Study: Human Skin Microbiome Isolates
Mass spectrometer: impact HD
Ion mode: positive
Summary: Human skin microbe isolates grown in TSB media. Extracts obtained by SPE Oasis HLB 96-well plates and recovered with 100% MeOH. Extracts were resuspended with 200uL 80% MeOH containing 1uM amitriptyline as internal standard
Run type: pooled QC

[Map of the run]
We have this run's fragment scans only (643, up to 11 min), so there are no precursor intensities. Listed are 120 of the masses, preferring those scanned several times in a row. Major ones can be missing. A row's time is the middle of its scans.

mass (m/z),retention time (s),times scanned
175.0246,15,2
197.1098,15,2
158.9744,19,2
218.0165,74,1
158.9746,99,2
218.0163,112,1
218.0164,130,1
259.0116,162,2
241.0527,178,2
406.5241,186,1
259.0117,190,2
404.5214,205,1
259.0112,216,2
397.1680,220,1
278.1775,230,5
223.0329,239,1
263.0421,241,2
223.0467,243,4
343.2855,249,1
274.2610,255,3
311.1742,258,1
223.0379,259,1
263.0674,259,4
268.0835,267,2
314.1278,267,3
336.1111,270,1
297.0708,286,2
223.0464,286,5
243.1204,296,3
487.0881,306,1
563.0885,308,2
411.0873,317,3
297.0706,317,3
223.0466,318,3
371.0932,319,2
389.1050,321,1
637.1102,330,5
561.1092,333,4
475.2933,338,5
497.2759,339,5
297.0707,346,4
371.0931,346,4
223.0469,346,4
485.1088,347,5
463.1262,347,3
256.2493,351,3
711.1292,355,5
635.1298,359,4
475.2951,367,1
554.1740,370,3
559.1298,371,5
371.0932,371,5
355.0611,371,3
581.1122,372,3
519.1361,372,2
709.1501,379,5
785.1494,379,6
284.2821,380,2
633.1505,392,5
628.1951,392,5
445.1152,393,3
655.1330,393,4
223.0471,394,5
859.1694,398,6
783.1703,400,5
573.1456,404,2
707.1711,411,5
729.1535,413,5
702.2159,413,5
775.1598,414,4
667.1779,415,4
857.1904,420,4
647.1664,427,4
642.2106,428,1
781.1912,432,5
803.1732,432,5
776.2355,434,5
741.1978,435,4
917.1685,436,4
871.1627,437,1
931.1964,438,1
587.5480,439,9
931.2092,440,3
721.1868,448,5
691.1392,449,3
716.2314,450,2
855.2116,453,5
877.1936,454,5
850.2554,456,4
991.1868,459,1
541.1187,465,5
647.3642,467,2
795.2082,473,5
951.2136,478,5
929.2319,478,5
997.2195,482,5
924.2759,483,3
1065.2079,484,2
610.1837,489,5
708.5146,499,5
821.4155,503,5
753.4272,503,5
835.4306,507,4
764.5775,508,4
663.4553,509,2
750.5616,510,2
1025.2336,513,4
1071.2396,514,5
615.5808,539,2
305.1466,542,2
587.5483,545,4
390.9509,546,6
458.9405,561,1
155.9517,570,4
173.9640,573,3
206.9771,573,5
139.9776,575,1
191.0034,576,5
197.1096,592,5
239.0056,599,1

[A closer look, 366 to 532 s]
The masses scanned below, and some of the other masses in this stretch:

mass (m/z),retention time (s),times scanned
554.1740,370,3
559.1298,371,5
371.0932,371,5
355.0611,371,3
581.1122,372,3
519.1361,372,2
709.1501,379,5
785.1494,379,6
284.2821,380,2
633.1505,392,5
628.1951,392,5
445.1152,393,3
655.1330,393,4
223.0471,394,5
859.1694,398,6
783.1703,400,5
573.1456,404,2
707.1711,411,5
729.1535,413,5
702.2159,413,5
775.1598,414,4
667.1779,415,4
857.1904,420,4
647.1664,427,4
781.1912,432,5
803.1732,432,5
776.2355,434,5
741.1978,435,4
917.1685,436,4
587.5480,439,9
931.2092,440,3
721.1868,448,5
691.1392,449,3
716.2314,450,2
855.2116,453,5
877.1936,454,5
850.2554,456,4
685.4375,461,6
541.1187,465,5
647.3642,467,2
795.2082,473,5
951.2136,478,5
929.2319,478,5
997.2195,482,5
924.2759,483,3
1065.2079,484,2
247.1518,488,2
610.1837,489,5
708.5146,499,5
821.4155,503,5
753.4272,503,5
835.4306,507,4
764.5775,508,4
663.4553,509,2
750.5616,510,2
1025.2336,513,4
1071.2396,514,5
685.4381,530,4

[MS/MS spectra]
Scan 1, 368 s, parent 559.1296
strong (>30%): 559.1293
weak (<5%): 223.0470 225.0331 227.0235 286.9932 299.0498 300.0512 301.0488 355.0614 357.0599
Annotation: Ion formula probably C26H25ClN6NaO3S+. This scan alone may not settle the call.
Candidates for C26H25ClN6O3S [M+Na]+, with the chance of each: N#CCCN(C1CCCC1)S(=O)(=O)c1ccc(Nc2ncc3c(n2)-c2ccc(Cl)cc2NC(=O)C3)cc1 (8%) | [C-]#[N+]CCN(C1CCCC1)S(=O)(=O)c1ccc(Nc2ncc3c(n2)-c2ccc(Cl)cc2NC(=O)C3)cc1 (3%) | not listed (89%)

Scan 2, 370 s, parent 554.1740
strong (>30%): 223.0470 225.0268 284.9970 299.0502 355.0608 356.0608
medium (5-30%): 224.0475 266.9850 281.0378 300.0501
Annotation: Ion formula probably C26H29ClN7O3S+. Another ion of the same compound would help confirm this.
Annotated peaks: 299.0502 C14H16ClO3S+ | 355.0608 C15H11N6O3S+

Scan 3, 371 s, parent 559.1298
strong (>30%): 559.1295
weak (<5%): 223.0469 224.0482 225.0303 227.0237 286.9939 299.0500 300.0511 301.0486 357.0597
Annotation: Ion formula probably C26H25ClN6NaO3S+. This scan alone may not settle the call.
Annotated peaks: 286.9939 C10H5ClN4NaO3+ | 559.1295 precursor
Candidates for C26H25ClN6O3S [M+Na]+, with the chance of each: N#CCCN(C1CCCC1)S(=O)(=O)c1ccc(Nc2ncc3c(n2)-c2ccc(Cl)cc2NC(=O)C3)cc1 (8%) | [C-]#[N+]CCN(C1CCCC1)S(=O)(=O)c1ccc(Nc2ncc3c(n2)-c2ccc(Cl)cc2NC(=O)C3)cc1 (3%) | not listed (89%)

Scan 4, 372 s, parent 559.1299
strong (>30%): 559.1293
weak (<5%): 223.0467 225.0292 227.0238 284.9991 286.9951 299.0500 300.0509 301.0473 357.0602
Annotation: Ion formula probably C26H25ClN6NaO3S+. This scan alone may not settle the call.
Annotated peaks: 223.0467 C6H9ClN6Na+ | 284.9991 C13H6ClN4S+ | 559.1293 precursor
Candidates for C26H25ClN6O3S [M+Na]+, with the chance of each: N#CCCN(C1CCCC1)S(=O)(=O)c1ccc(Nc2ncc3c(n2)-c2ccc(Cl)cc2NC(=O)C3)cc1 (8%) | [C-]#[N+]CCN(C1CCCC1)S(=O)(=O)c1ccc(Nc2ncc3c(n2)-c2ccc(Cl)cc2NC(=O)C3)cc1 (3%) | not listed (89%)

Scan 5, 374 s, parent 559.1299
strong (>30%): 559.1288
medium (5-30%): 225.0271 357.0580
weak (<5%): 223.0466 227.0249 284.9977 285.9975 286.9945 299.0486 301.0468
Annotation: Ion formula probably C26H25ClN6NaO3S+. This scan alone may not settle the call.
Annotated peaks: 223.0466 C6H9ClN6Na+ | 285.9975 C9H4ClN6NaO2+• | 286.9945 C10H5ClN4NaO3+ | 559.1288 precursor
Candidates for C26H25ClN6O3S [M+Na]+, with the chance of each: N#CCCN(C1CCCC1)S(=O)(=O)c1ccc(Nc2ncc3c(n2)-c2ccc(Cl)cc2NC(=O)C3)cc1 (8%) | [C-]#[N+]CCN(C1CCCC1)S(=O)(=O)c1ccc(Nc2ncc3c(n2)-c2ccc(Cl)cc2NC(=O)C3)cc1 (3%) | not listed (89%)

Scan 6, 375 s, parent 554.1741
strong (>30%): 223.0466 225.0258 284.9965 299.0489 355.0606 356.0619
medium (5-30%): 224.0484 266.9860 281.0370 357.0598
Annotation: Ion formula probably C26H29ClN7O3S+. Another ion of the same compound would help confirm this.
Annotated peaks: 225.0258 C10H10ClN2S+ | 355.0606 C15H11N6O3S+

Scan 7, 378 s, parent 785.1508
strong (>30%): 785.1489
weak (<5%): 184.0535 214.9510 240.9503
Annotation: Ion formula probably C34H35Cl2N8O6S2+.
Annotated peaks: 184.0535 C7H10N3OS+ | 214.9510 C5H5Cl2O5+ | 785.1489 precursor

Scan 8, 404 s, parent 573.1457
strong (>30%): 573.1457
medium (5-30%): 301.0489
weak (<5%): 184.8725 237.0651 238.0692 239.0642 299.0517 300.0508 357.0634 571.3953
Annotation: Unassigned.

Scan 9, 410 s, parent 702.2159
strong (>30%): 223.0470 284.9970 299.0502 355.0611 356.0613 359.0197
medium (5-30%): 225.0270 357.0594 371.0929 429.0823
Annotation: Candidate ion formulas, none certain: C32H36N3O15+ 0.16.

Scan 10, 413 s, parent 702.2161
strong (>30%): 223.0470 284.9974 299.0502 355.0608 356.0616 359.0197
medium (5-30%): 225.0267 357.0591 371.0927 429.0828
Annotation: Candidate ion formulas, none certain: C33H40N3O10S2+ 0.14.

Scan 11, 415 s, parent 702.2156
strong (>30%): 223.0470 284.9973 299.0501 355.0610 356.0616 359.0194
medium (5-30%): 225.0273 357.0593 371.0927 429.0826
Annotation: Candidate ion formulas, none certain: C32H36N3O15+ 0.16.

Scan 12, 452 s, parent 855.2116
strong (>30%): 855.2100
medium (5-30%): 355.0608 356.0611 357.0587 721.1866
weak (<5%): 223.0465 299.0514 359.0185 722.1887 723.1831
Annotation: Ion formula probably C42H40NaO18+. This scan alone may not settle the call.
Annotated peaks: 357.0587 C16H14NaO8+ | 721.1866 C38H34NaO13+ | 855.2100 precursor

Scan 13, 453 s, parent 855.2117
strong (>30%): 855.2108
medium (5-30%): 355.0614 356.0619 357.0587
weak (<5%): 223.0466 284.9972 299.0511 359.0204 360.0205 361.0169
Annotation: Ion formula probably C42H40NaO18+. This scan alone may not settle the call.

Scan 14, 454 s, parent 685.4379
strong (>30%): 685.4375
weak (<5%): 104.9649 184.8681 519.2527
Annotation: Ion formula probably C42H63NaO4P+. Another ion of the same compound would help confirm this.

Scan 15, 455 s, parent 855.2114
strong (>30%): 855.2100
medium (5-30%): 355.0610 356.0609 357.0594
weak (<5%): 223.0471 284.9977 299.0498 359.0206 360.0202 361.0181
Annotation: Ion formula probably C42H40NaO18+. This scan alone may not settle the call.
Annotated peaks: 357.0594 C18H13O8+ | 361.0181 C16H9O10+ | 855.2100 precursor

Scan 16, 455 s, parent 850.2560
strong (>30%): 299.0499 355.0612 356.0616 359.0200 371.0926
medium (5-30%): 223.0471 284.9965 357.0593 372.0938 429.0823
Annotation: Ion formula probably C42H44NO18+. Another ion of the same compound would help confirm this.
Annotated peaks: 223.0471 C10H9NO5+• | 284.9965 C6H7NO12+• | 357.0593 C18H13O8+ | 371.0926 C23H15O5+ | 429.0823 C21H17O10+

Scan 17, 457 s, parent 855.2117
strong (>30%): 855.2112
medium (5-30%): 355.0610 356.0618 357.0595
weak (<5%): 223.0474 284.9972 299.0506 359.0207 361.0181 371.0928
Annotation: Ion formula probably C42H40NaO18+. This scan alone may not settle the call.
Annotated peaks: 357.0595 C18H13O8+ | 361.0181 C16H9O10+ | 855.2112 precursor

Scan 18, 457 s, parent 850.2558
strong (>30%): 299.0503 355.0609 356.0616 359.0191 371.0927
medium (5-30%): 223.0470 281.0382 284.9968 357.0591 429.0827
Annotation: Ion formula probably C42H44NO18+. Another ion of the same compound would help confirm this.
Annotated peaks: 223.0470 C10H9NO5+• | 284.9968 C6H7NO12+• | 371.0927 C23H15O5+ | 429.0827 C21H17O10+

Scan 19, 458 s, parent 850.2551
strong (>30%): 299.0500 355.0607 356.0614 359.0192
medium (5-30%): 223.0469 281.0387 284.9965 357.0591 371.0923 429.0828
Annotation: Ion formula probably C42H44NO18+. Another ion of the same compound would help confirm this.
Annotated peaks: 223.0469 C10H9NO5+• | 284.9965 C6H7NO12+• | 371.0923 C23H15O5+ | 429.0828 C21H17O10+

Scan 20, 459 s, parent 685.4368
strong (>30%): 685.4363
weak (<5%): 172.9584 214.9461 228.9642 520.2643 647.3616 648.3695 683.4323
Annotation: Composition C42H63NaO4P+; not identified further. Another ion of the same compound would help confirm this.

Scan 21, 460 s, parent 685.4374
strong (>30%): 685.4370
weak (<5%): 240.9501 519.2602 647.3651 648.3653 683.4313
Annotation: Composition C42H63NaO4P+; not identified further. Another ion of the same compound would help confirm this.

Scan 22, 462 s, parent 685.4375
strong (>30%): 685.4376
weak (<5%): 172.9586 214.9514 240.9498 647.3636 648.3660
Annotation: Ion formula probably C42H63NaO4P+. Another ion of the same compound would help confirm this.

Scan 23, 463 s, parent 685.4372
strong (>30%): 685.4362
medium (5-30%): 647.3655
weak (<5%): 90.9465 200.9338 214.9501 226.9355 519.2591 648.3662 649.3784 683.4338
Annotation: Ion formula probably C42H63NaO4P+. Another ion of the same compound would help confirm this.

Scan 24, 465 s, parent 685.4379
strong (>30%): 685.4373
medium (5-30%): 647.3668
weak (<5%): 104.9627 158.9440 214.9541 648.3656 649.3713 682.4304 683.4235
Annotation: Ion formula probably C42H63NaO4P+. Another ion of the same compound would help confirm this.

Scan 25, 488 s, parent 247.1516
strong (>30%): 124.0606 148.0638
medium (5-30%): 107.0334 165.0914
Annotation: No annotation.

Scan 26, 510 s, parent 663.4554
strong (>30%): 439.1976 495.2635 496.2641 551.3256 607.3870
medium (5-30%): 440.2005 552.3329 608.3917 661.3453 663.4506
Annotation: Composition C42H64O4P+; not identified further. This scan alone may not settle the call.

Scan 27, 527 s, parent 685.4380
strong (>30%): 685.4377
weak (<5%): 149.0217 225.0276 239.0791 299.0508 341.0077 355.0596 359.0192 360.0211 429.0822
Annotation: Ion formula probably C42H63NaO4P+. Another ion of the same compound would help confirm this.

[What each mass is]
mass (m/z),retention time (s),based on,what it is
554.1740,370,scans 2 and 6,tentatively C26H29ClN7O3S+
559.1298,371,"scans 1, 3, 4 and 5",tentatively C26H25ClN6NaO3S+
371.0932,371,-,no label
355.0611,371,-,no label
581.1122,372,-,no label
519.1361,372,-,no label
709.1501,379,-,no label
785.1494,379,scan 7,tentatively C34H35Cl2N8O6S2+
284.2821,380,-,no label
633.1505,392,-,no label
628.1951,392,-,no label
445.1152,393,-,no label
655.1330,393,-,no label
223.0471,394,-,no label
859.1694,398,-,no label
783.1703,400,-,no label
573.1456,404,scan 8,no label
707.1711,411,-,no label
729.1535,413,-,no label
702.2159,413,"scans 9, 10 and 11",no label
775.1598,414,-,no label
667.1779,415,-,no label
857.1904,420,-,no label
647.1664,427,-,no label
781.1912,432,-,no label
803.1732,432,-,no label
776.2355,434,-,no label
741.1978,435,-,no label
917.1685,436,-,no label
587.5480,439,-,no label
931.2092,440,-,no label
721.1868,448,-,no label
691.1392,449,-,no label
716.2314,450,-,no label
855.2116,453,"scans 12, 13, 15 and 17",tentatively C42H40NaO18+
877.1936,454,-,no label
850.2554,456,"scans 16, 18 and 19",tentatively C42H44NO18+
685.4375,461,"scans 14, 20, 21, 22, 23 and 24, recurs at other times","tentatively C42H63NaO4P+ (perhaps background, or a peak's tail)"
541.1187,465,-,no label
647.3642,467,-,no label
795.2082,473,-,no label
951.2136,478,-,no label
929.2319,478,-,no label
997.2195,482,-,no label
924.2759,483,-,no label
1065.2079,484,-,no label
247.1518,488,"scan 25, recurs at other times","no label (perhaps background, or a peak's tail)"
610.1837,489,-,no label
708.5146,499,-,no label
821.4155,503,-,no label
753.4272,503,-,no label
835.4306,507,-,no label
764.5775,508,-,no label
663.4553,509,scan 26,probably C42H64O4P+
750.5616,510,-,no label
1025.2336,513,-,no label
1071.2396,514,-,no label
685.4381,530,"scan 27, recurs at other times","tentatively C42H63NaO4P+ (perhaps background, or a peak's tail)"